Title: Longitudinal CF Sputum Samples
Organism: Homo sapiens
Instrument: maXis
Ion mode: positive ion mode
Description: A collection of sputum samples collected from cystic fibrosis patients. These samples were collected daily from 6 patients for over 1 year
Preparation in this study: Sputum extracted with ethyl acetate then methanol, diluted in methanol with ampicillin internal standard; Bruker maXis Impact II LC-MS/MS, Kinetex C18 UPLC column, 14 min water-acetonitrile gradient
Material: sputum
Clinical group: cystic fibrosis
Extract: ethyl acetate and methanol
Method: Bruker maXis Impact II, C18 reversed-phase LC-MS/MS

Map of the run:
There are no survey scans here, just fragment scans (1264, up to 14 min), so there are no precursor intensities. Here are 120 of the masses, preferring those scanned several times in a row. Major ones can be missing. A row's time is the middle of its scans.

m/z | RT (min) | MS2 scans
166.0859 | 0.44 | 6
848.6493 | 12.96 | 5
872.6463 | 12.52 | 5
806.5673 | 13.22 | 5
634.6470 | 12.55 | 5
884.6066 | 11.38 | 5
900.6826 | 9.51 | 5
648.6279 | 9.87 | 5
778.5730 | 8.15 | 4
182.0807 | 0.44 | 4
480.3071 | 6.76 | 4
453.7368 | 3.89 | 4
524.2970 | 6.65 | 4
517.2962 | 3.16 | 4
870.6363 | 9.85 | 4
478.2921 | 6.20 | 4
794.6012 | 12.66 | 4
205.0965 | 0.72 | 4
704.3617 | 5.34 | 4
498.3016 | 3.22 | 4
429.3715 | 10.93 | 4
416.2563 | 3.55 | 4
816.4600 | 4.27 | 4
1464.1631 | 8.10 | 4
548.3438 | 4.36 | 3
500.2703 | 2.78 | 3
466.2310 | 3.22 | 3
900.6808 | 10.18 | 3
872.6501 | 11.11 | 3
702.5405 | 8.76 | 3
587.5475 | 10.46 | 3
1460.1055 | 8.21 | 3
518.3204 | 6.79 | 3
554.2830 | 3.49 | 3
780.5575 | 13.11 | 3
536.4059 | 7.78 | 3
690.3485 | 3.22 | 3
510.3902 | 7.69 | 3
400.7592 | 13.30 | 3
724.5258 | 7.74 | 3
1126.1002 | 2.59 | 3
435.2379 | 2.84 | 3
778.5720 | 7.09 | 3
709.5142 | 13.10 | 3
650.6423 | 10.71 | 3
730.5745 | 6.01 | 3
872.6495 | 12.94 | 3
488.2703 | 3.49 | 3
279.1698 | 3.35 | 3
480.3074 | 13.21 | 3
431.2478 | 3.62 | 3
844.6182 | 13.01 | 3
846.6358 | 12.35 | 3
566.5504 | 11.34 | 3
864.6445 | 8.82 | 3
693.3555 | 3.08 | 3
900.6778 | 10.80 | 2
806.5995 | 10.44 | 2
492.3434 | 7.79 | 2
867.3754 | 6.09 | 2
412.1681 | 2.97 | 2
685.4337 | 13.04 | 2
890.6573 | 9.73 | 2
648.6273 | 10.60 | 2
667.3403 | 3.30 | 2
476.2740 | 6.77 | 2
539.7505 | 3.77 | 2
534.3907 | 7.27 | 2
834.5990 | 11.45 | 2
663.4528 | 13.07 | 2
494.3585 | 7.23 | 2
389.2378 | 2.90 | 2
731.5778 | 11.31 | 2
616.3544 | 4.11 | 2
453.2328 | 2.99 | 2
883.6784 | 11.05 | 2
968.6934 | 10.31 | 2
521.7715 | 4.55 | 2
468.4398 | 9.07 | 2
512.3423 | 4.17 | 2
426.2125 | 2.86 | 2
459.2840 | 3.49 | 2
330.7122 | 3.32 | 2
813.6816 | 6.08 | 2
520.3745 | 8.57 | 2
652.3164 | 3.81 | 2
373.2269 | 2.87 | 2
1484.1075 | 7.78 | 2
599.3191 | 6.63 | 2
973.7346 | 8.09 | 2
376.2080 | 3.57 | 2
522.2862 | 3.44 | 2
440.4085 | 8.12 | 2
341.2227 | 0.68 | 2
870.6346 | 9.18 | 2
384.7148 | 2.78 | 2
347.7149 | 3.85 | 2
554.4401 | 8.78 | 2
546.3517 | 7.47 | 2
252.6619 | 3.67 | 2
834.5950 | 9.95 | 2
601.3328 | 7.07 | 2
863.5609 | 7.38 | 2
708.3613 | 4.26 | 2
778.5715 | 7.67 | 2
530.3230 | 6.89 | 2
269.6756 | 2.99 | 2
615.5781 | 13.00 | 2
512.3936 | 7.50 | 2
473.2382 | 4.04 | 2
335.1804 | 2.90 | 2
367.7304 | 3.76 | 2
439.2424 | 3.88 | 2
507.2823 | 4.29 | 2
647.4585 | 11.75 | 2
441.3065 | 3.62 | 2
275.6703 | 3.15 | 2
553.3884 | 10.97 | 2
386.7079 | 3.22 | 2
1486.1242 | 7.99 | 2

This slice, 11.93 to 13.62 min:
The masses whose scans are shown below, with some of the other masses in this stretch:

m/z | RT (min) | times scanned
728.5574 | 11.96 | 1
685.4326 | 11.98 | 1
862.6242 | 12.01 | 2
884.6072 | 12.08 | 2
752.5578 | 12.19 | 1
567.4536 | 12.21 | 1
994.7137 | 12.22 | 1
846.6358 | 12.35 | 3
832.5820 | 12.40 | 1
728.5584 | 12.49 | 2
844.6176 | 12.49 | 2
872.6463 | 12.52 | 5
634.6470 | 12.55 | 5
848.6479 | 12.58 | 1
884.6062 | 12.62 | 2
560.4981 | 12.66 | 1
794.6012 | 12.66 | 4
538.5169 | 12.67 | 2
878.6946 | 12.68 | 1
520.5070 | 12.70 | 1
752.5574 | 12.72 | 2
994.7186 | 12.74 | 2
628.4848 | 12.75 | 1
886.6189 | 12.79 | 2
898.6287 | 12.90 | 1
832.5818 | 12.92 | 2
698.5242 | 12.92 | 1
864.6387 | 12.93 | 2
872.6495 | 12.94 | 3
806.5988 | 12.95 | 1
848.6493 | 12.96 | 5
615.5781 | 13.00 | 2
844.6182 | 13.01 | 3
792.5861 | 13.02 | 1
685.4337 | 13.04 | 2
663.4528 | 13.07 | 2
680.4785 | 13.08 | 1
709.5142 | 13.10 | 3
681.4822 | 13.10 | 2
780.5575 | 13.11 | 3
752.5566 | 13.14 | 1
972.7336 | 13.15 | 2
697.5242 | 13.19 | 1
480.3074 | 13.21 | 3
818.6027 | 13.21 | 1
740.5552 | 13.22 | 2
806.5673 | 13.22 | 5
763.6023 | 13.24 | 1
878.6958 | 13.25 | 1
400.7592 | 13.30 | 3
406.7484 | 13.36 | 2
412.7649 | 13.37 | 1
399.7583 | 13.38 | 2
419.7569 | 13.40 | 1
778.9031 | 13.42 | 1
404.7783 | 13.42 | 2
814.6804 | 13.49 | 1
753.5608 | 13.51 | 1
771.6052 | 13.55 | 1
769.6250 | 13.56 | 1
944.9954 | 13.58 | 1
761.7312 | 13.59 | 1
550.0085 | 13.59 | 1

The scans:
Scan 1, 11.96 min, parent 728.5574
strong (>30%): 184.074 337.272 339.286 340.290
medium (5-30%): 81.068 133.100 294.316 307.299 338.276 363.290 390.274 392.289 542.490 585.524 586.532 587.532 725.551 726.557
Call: The ion is C41H79NO7P+. Estimated probability 0.98. Class: Glycerophospholipids.
Peak formulas, by exact mass:
  m/z 586.532 C35H73NO3P+ (loss of C6H6O4)
  m/z 585.524 C39H69O3+
  m/z 363.290 C26H37N+•
  m/z 337.272 C21H37O3+
  m/z 307.299 C21H39O+
  m/z 133.100 C10H13+

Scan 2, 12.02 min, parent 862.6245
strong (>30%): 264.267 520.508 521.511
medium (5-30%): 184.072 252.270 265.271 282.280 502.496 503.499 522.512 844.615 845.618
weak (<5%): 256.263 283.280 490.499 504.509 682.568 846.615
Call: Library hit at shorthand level: Hex2Cer 18:1;O2/16:0 | C46H87NO13 | [M+H]+. Double-bond positions are not determined.
Peak formulas, by exact mass:
  m/z 844.615 C46H86NO12+ (loss of H2O)
  m/z 520.508 C34H66NO2+
  m/z 502.496 C34H64NO+
  m/z 282.280 C18H36NO+
  m/z 264.267 C18H34N+
  m/z 256.263 C16H34NO+

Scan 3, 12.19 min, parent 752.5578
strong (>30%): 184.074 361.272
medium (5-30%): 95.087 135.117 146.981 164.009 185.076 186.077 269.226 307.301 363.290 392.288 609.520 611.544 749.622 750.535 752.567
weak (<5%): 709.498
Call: The ion is C43H79NO7P+. Estimated probability 0.93. Class: Glycerophospholipids.
Peak formulas, by exact mass:
  m/z 609.520 C34H74O6P+ (loss of C9H5NO)
  m/z 363.290 C23H39O3+
  m/z 361.272 C23H37O3+
  m/z 269.226 C20H29+
  m/z 164.009 C4H7NO4P+
  m/z 135.117 C10H15+

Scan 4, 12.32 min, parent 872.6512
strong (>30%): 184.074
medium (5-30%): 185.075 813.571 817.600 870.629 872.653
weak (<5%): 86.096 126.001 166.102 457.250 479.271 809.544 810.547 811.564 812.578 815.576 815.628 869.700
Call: The ion is C50H92NNaO7P+. Another ion of the same compound would help confirm this. Estimated probability 0.96.

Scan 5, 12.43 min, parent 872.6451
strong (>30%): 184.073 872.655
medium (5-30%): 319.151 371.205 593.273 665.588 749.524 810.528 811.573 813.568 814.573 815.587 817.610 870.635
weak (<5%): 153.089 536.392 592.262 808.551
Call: The ion is C50H92NNaO7P+. Another ion of the same compound would help confirm this. Estimated probability 0.90.
Peak formulas, by exact mass:
  m/z 872.655 C50H92NNaO7P+ (precursor)
  m/z 817.610 C49H86O7P+
  m/z 815.587 C47H85NaO7P+ (loss of C3H7N)
  m/z 814.573 C46H82NNaO7P+ (loss of C4H10)
  m/z 153.089 C7H14NaO2+

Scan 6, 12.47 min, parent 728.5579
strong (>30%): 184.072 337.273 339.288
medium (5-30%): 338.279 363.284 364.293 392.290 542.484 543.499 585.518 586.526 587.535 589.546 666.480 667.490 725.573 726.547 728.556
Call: The ion is C41H79NO7P+. Estimated probability 1.00.
Peak formulas, by exact mass:
  m/z 728.556 C41H79NO7P+ (precursor)
  m/z 667.490 C38H70NO6P+•
  m/z 542.484 C40H62+•
  m/z 392.290 C20H43NO4P+
  m/z 339.288 C21H39O3+
  m/z 337.273 C21H37O3+

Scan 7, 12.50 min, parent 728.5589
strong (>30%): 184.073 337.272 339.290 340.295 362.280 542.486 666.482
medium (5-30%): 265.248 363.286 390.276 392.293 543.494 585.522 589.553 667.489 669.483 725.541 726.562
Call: The ion is C41H79NO7P+. Estimated probability 1.00. Class: Glycerophospholipids.
Peak formulas, by exact mass:
  m/z 669.483 C38H70O7P+ (loss of C3H9N)
  m/z 666.482 C38H69NO6P+
  m/z 589.553 C39H73O3+ (loss of C2H6NO4P)
  m/z 585.522 C39H69O3+
  m/z 390.276 C20H41NO4P+
  m/z 362.280 C19H41NO3P+
  m/z 339.290 C21H39O3+
  m/z 337.272 C21H37O3+

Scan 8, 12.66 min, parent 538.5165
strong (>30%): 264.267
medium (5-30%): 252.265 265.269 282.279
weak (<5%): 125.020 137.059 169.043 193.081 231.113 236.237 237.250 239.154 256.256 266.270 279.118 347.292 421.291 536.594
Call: Cer 18:1;O2/16:0, C34H67NO3, [M+H]+; ceramide by its class-specific fragments.
Peak formulas, by exact mass:
  m/z 282.279 C18H36NO+
  m/z 264.267 C18H34N+

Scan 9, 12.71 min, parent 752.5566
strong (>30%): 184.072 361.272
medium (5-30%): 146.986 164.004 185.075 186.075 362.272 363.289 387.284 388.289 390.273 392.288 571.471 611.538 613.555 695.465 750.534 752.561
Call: The ion is C43H79NO7P+. Estimated probability 0.93.
Peak formulas, by exact mass:
  m/z 752.561 C43H79NO7P+ (precursor)
  m/z 613.555 C41H73O3+ (loss of C2H6NO4P)
  m/z 611.538 C41H71O3+ (loss of C2H8NO4P)
  m/z 571.471 C37H63O4+ (loss of C6H16NO3P)
  m/z 363.289 C23H39O3+
  m/z 361.272 C23H37O3+

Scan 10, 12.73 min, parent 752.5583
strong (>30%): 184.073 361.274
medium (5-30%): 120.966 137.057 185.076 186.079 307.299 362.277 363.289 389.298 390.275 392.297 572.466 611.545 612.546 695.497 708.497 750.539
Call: The ion is C43H79NO7P+. Estimated probability 0.99.
Peak formulas, by exact mass:
  m/z 708.497 C40H71NO7P+ (loss of C3H8)
  m/z 695.497 C40H72O7P+ (loss of C3H7N)
  m/z 612.546 C37H75NO3P+ (loss of C6H4O4)
  m/z 572.466 C36H62NO4+ (loss of C7H17O3P)
  m/z 390.275 C20H41NO4P+
  m/z 363.289 C23H39O3+
  m/z 361.274 C23H37O3+
  m/z 307.299 C21H39O+

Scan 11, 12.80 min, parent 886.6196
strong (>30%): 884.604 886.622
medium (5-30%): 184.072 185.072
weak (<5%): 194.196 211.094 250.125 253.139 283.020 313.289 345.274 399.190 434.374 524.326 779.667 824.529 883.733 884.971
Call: Ion formula probably C46H89NNaO13+. Another ion of the same compound would help confirm this.

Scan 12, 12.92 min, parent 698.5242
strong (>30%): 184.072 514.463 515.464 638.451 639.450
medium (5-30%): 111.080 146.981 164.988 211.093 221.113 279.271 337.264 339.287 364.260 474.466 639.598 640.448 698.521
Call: Neutral losses: C3H9N to 639.450. Small ions: 111.080 C7H11O+.

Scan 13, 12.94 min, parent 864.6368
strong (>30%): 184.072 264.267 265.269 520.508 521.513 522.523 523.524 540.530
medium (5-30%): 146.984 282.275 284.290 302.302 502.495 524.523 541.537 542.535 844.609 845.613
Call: Neutral losses: C12H20O10 to 540.530.

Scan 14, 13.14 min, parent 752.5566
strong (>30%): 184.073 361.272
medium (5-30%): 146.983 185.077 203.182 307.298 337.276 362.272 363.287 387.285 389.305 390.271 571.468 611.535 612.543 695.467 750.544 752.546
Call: The ion is C43H79NO7P+. Estimated probability 0.99.
Peak formulas, by exact mass:
  m/z 389.305 C25H41O3+
  m/z 361.272 C23H37O3+
  m/z 307.298 C21H39O+
  m/z 146.983 C4H4O4P+

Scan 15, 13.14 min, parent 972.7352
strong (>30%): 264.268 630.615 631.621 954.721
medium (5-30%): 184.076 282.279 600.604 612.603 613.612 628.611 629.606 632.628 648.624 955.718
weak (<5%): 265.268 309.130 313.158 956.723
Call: Ion C54H102NO13+, likely [M+H]+ of C54H101NO13; structure open. Estimated probability 0.96. Class: Sphingolipids.
Peak formulas, by exact mass:
  m/z 954.721 C54H100NO12+ (loss of H2O)
  m/z 630.615 C42H80NO2+
  m/z 629.606 C39H81O5+
  m/z 613.612 C39H81O4+
  m/z 600.604 C41H78NO+
  m/z 313.158 C23H21O+
  m/z 282.279 C18H36NO+
  m/z 264.268 C18H34N+

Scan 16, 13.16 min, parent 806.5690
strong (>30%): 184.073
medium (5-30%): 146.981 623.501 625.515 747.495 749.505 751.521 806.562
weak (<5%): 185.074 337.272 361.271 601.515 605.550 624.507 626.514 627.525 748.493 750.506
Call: Ion C46H81NO8P+, likely [M+H]+ of C46H80NO8P; structure open. Estimated probability 0.94. Class: Glycerophospholipids.
Peak formulas, by exact mass:
  m/z 806.562 C46H81NO8P+ (precursor)
  m/z 747.495 C43H72O8P+ (loss of C3H9N)
  m/z 361.271 C23H37O3+

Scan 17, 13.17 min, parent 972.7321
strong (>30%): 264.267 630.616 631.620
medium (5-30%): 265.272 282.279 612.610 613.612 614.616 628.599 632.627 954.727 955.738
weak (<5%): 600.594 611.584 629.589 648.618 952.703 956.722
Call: Ion C54H102NO13+, likely [M+H]+ of C54H101NO13; structure open. Estimated probability 0.97.
Peak formulas, by exact mass:
  m/z 630.616 C42H80NO2+
  m/z 628.599 C42H78NO2+
  m/z 613.612 C39H81O4+
  m/z 282.279 C18H36NO+
  m/z 264.267 C18H34N+

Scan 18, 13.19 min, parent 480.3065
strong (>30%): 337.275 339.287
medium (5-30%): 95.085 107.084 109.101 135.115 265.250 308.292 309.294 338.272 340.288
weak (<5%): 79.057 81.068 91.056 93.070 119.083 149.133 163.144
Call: lysophosphatidylethanolamine; LPE 18:1; C23H46NO7P; [M+H]+. Double-bond position and branching are not determined.
Peak formulas, by exact mass:
  m/z 109.101 C8H13+
  m/z 95.085 C7H11+
  m/z 93.070 C7H9+

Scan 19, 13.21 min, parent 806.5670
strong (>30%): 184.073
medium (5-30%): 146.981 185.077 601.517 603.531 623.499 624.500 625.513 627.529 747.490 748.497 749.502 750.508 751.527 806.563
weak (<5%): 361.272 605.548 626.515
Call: Ion C46H81NO8P+, likely [M+H]+ of C46H80NO8P; structure open. Estimated probability 0.92.
Peak formulas, by exact mass:
  m/z 806.563 C46H81NO8P+ (precursor)
  m/z 751.527 C43H76O8P+ (loss of C3H5N)
  m/z 625.513 C34H74O7P+ (loss of C12H7NO)
  m/z 623.499 C34H72O7P+ (loss of C12H9NO)
  m/z 605.548 C39H73O4+
  m/z 603.531 C39H71O4+
  m/z 601.517 C39H69O4+

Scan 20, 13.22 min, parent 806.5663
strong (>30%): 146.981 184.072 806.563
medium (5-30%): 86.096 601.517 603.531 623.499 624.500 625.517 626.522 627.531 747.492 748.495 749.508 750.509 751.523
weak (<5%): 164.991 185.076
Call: Ion C46H81NO8P+, likely [M+H]+ of C46H80NO8P; structure open. Estimated probability 0.92. Class: Glycerophospholipids.
Peak formulas, by exact mass:
  m/z 806.563 C46H81NO8P+ (precursor)
  m/z 751.523 C43H76O8P+ (loss of C3H5N)
  m/z 749.508 C43H74O8P+ (loss of C3H7N)
  m/z 747.492 C43H72O8P+ (loss of C3H9N)
  m/z 627.531 C41H71O4+ (loss of C5H10NO4P)
  m/z 623.499 C34H72O7P+ (loss of C12H9NO)
  m/z 603.531 C39H71O4+
  m/z 601.517 C39H69O4+
  m/z 86.096 C5H12N+

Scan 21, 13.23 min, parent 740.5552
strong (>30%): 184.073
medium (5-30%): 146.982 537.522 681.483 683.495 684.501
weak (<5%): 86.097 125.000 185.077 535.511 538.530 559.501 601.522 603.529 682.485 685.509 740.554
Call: The ion is C40H80NNaO7P+. Estimated probability 0.93. Class: Glycerophospholipids.
Peak formulas, by exact mass:
  m/z 740.554 C40H80NNaO7P+ (precursor)
  m/z 683.495 C37H73NaO7P+ (loss of C3H7N)
  m/z 681.483 C37H71NaO7P+ (loss of C3H9N)
  m/z 537.522 C35H69O3+
  m/z 146.982 C2H5NaO4P+

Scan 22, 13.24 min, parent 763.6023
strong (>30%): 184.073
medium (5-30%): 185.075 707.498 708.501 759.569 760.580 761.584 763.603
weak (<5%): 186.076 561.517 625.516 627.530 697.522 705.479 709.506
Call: Probably PC 34:0, C42H84NO8P, as [M+H]+. The selected precursor is its M+1 isotope peak. Estimated probability 0.87.

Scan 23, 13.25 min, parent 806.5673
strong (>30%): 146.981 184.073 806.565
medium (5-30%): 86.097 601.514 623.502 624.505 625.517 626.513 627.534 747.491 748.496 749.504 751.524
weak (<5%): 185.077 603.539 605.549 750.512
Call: Ion C46H81NO8P+, likely [M+H]+ of C46H80NO8P; structure open. Estimated probability 0.93. Class: Glycerophospholipids.
Peak formulas, by exact mass:
  m/z 806.565 C46H81NO8P+ (precursor)
  m/z 751.524 C43H76O8P+ (loss of C3H5N)
  m/z 747.491 C43H72O8P+ (loss of C3H9N)
  m/z 627.534 C41H71O4+ (loss of C5H10NO4P)
  m/z 623.502 C41H67O4+ (loss of C5H14NO4P)
  m/z 86.097 C5H12N+

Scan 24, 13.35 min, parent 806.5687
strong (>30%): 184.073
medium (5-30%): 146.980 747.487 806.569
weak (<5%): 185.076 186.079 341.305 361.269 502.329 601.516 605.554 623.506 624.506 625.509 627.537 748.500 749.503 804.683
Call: Ion C46H81NO8P+, likely [M+H]+ of C46H80NO8P; structure open. Estimated probability 0.92.

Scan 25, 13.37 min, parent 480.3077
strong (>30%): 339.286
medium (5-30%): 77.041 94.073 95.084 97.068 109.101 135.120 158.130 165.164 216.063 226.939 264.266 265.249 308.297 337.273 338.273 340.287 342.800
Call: Level 3: LPE 18:1 | C23H46NO7P | [M+H]+.
Peak formulas, by exact mass:
  m/z 337.273 C21H37O3+
  m/z 216.063 C5H15NO6P+
  m/z 165.164 C12H21+
  m/z 109.101 C8H13+
  m/z 95.084 C7H11+

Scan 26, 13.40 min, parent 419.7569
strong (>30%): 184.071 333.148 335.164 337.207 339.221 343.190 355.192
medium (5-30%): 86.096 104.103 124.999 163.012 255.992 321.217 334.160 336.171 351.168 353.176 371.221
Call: Small ions: 86.096 C5H12N+.

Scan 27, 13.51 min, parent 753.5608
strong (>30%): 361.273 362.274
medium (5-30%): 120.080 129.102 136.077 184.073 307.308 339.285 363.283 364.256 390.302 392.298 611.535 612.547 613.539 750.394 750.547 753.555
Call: Ion formula probably C43H79NO7P+. The selected precursor is its M+1 isotope peak.

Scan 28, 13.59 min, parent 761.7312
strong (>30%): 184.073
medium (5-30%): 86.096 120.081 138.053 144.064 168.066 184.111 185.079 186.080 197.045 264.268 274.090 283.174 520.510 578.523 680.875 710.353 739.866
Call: Small ions: 168.066 C8H10NO3+, 120.081 C8H10N+, 86.096 C5H12N+.

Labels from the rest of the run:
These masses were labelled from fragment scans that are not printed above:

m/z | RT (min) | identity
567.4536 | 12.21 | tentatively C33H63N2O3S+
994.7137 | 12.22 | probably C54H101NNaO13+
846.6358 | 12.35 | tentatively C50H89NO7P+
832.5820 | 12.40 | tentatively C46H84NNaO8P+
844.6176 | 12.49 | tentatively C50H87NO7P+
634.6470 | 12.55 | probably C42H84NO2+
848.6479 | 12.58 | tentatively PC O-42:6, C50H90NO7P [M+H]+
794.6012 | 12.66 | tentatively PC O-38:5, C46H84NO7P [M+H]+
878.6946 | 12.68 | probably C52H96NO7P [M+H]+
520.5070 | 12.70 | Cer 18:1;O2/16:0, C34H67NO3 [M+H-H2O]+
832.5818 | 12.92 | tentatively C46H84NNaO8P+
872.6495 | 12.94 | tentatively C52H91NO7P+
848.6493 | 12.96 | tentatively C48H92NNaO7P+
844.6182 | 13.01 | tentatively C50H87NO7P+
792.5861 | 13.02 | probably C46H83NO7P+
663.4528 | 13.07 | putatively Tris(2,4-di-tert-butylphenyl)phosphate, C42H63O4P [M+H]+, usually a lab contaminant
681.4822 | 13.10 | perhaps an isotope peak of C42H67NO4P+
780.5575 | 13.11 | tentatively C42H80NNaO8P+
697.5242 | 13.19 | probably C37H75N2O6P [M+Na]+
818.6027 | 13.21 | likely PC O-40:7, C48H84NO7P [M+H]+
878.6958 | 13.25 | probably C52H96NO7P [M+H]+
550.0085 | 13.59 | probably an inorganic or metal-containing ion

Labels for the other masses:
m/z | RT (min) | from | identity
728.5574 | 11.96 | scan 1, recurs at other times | C41H79NO7P+ (perhaps background, or a peak's tail)
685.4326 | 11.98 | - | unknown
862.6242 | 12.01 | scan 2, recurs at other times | putatively Hex2Cer 18:1;O2/16:0, C46H87NO13 [M+H]+ (perhaps background, or a peak's tail)
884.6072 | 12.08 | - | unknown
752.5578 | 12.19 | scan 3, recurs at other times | C43H79NO7P+ (perhaps background, or a peak's tail)
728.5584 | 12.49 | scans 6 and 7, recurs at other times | C41H79NO7P+ (perhaps background, or a peak's tail)
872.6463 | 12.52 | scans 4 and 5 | probably C50H92NNaO7P+
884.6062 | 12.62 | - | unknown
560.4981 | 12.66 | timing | probably [M+Na]+ of the molecule that gives 538.5169 (Cer 18:1;O2/16:0)
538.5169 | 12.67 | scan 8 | Cer 18:1;O2/16:0, C34H67NO3 [M+H]+
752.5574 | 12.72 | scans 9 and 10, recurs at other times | C43H79NO7P+ (perhaps background, or a peak's tail)
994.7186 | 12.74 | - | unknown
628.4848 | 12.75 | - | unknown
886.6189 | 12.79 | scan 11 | tentatively C46H89NNaO13+
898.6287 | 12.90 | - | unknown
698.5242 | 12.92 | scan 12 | unknown
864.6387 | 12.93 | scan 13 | unknown
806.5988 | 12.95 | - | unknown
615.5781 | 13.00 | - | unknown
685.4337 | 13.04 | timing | probably [M+Na]+ of the molecule that gives 663.4528 (putatively Tris(2,4-di-tert-butylphenyl)phosphate), usually a lab contaminant
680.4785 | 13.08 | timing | probably [M+NH4]+ of the molecule that gives 663.4528 (putatively Tris(2,4-di-tert-butylphenyl)phosphate), usually a lab contaminant
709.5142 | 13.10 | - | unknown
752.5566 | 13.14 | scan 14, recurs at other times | C43H79NO7P+ (perhaps background, or a peak's tail)
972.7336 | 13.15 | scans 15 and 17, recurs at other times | probably C54H101NO13 [M+H]+ (perhaps background, or a peak's tail)
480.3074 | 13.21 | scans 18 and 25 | LPE 18:1, C23H46NO7P [M+H]+
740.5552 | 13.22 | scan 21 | C40H80NNaO7P+
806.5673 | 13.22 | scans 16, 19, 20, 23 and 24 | probably C46H80NO8P [M+H]+
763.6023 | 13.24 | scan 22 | perhaps an isotope peak of C42H85NO8P+
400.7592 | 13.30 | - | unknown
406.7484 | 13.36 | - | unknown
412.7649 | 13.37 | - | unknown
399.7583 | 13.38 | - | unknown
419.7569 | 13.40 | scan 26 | unknown
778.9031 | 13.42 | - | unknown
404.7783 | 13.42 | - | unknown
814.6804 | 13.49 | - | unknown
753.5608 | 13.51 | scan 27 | perhaps an isotope peak of C43H79NO7P+
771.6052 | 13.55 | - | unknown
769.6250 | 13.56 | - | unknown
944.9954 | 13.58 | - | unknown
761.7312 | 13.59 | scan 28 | unknown

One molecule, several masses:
- At 12.67 min, 2 masses probably come from one molecule, Cer 18:1;O2/16:0 (C34H67NO3): 538.5169 [M+H]+ and 560.4981 [M+Na]+.
- At 13.07 min, 3 masses probably come from one molecule, putatively Tris(2,4-di-tert-butylphenyl)phosphate (C42H63O4P), usually a lab contaminant: 663.4528 [M+H]+, 685.4337 [M+Na]+ and 680.4785 [M+NH4]+.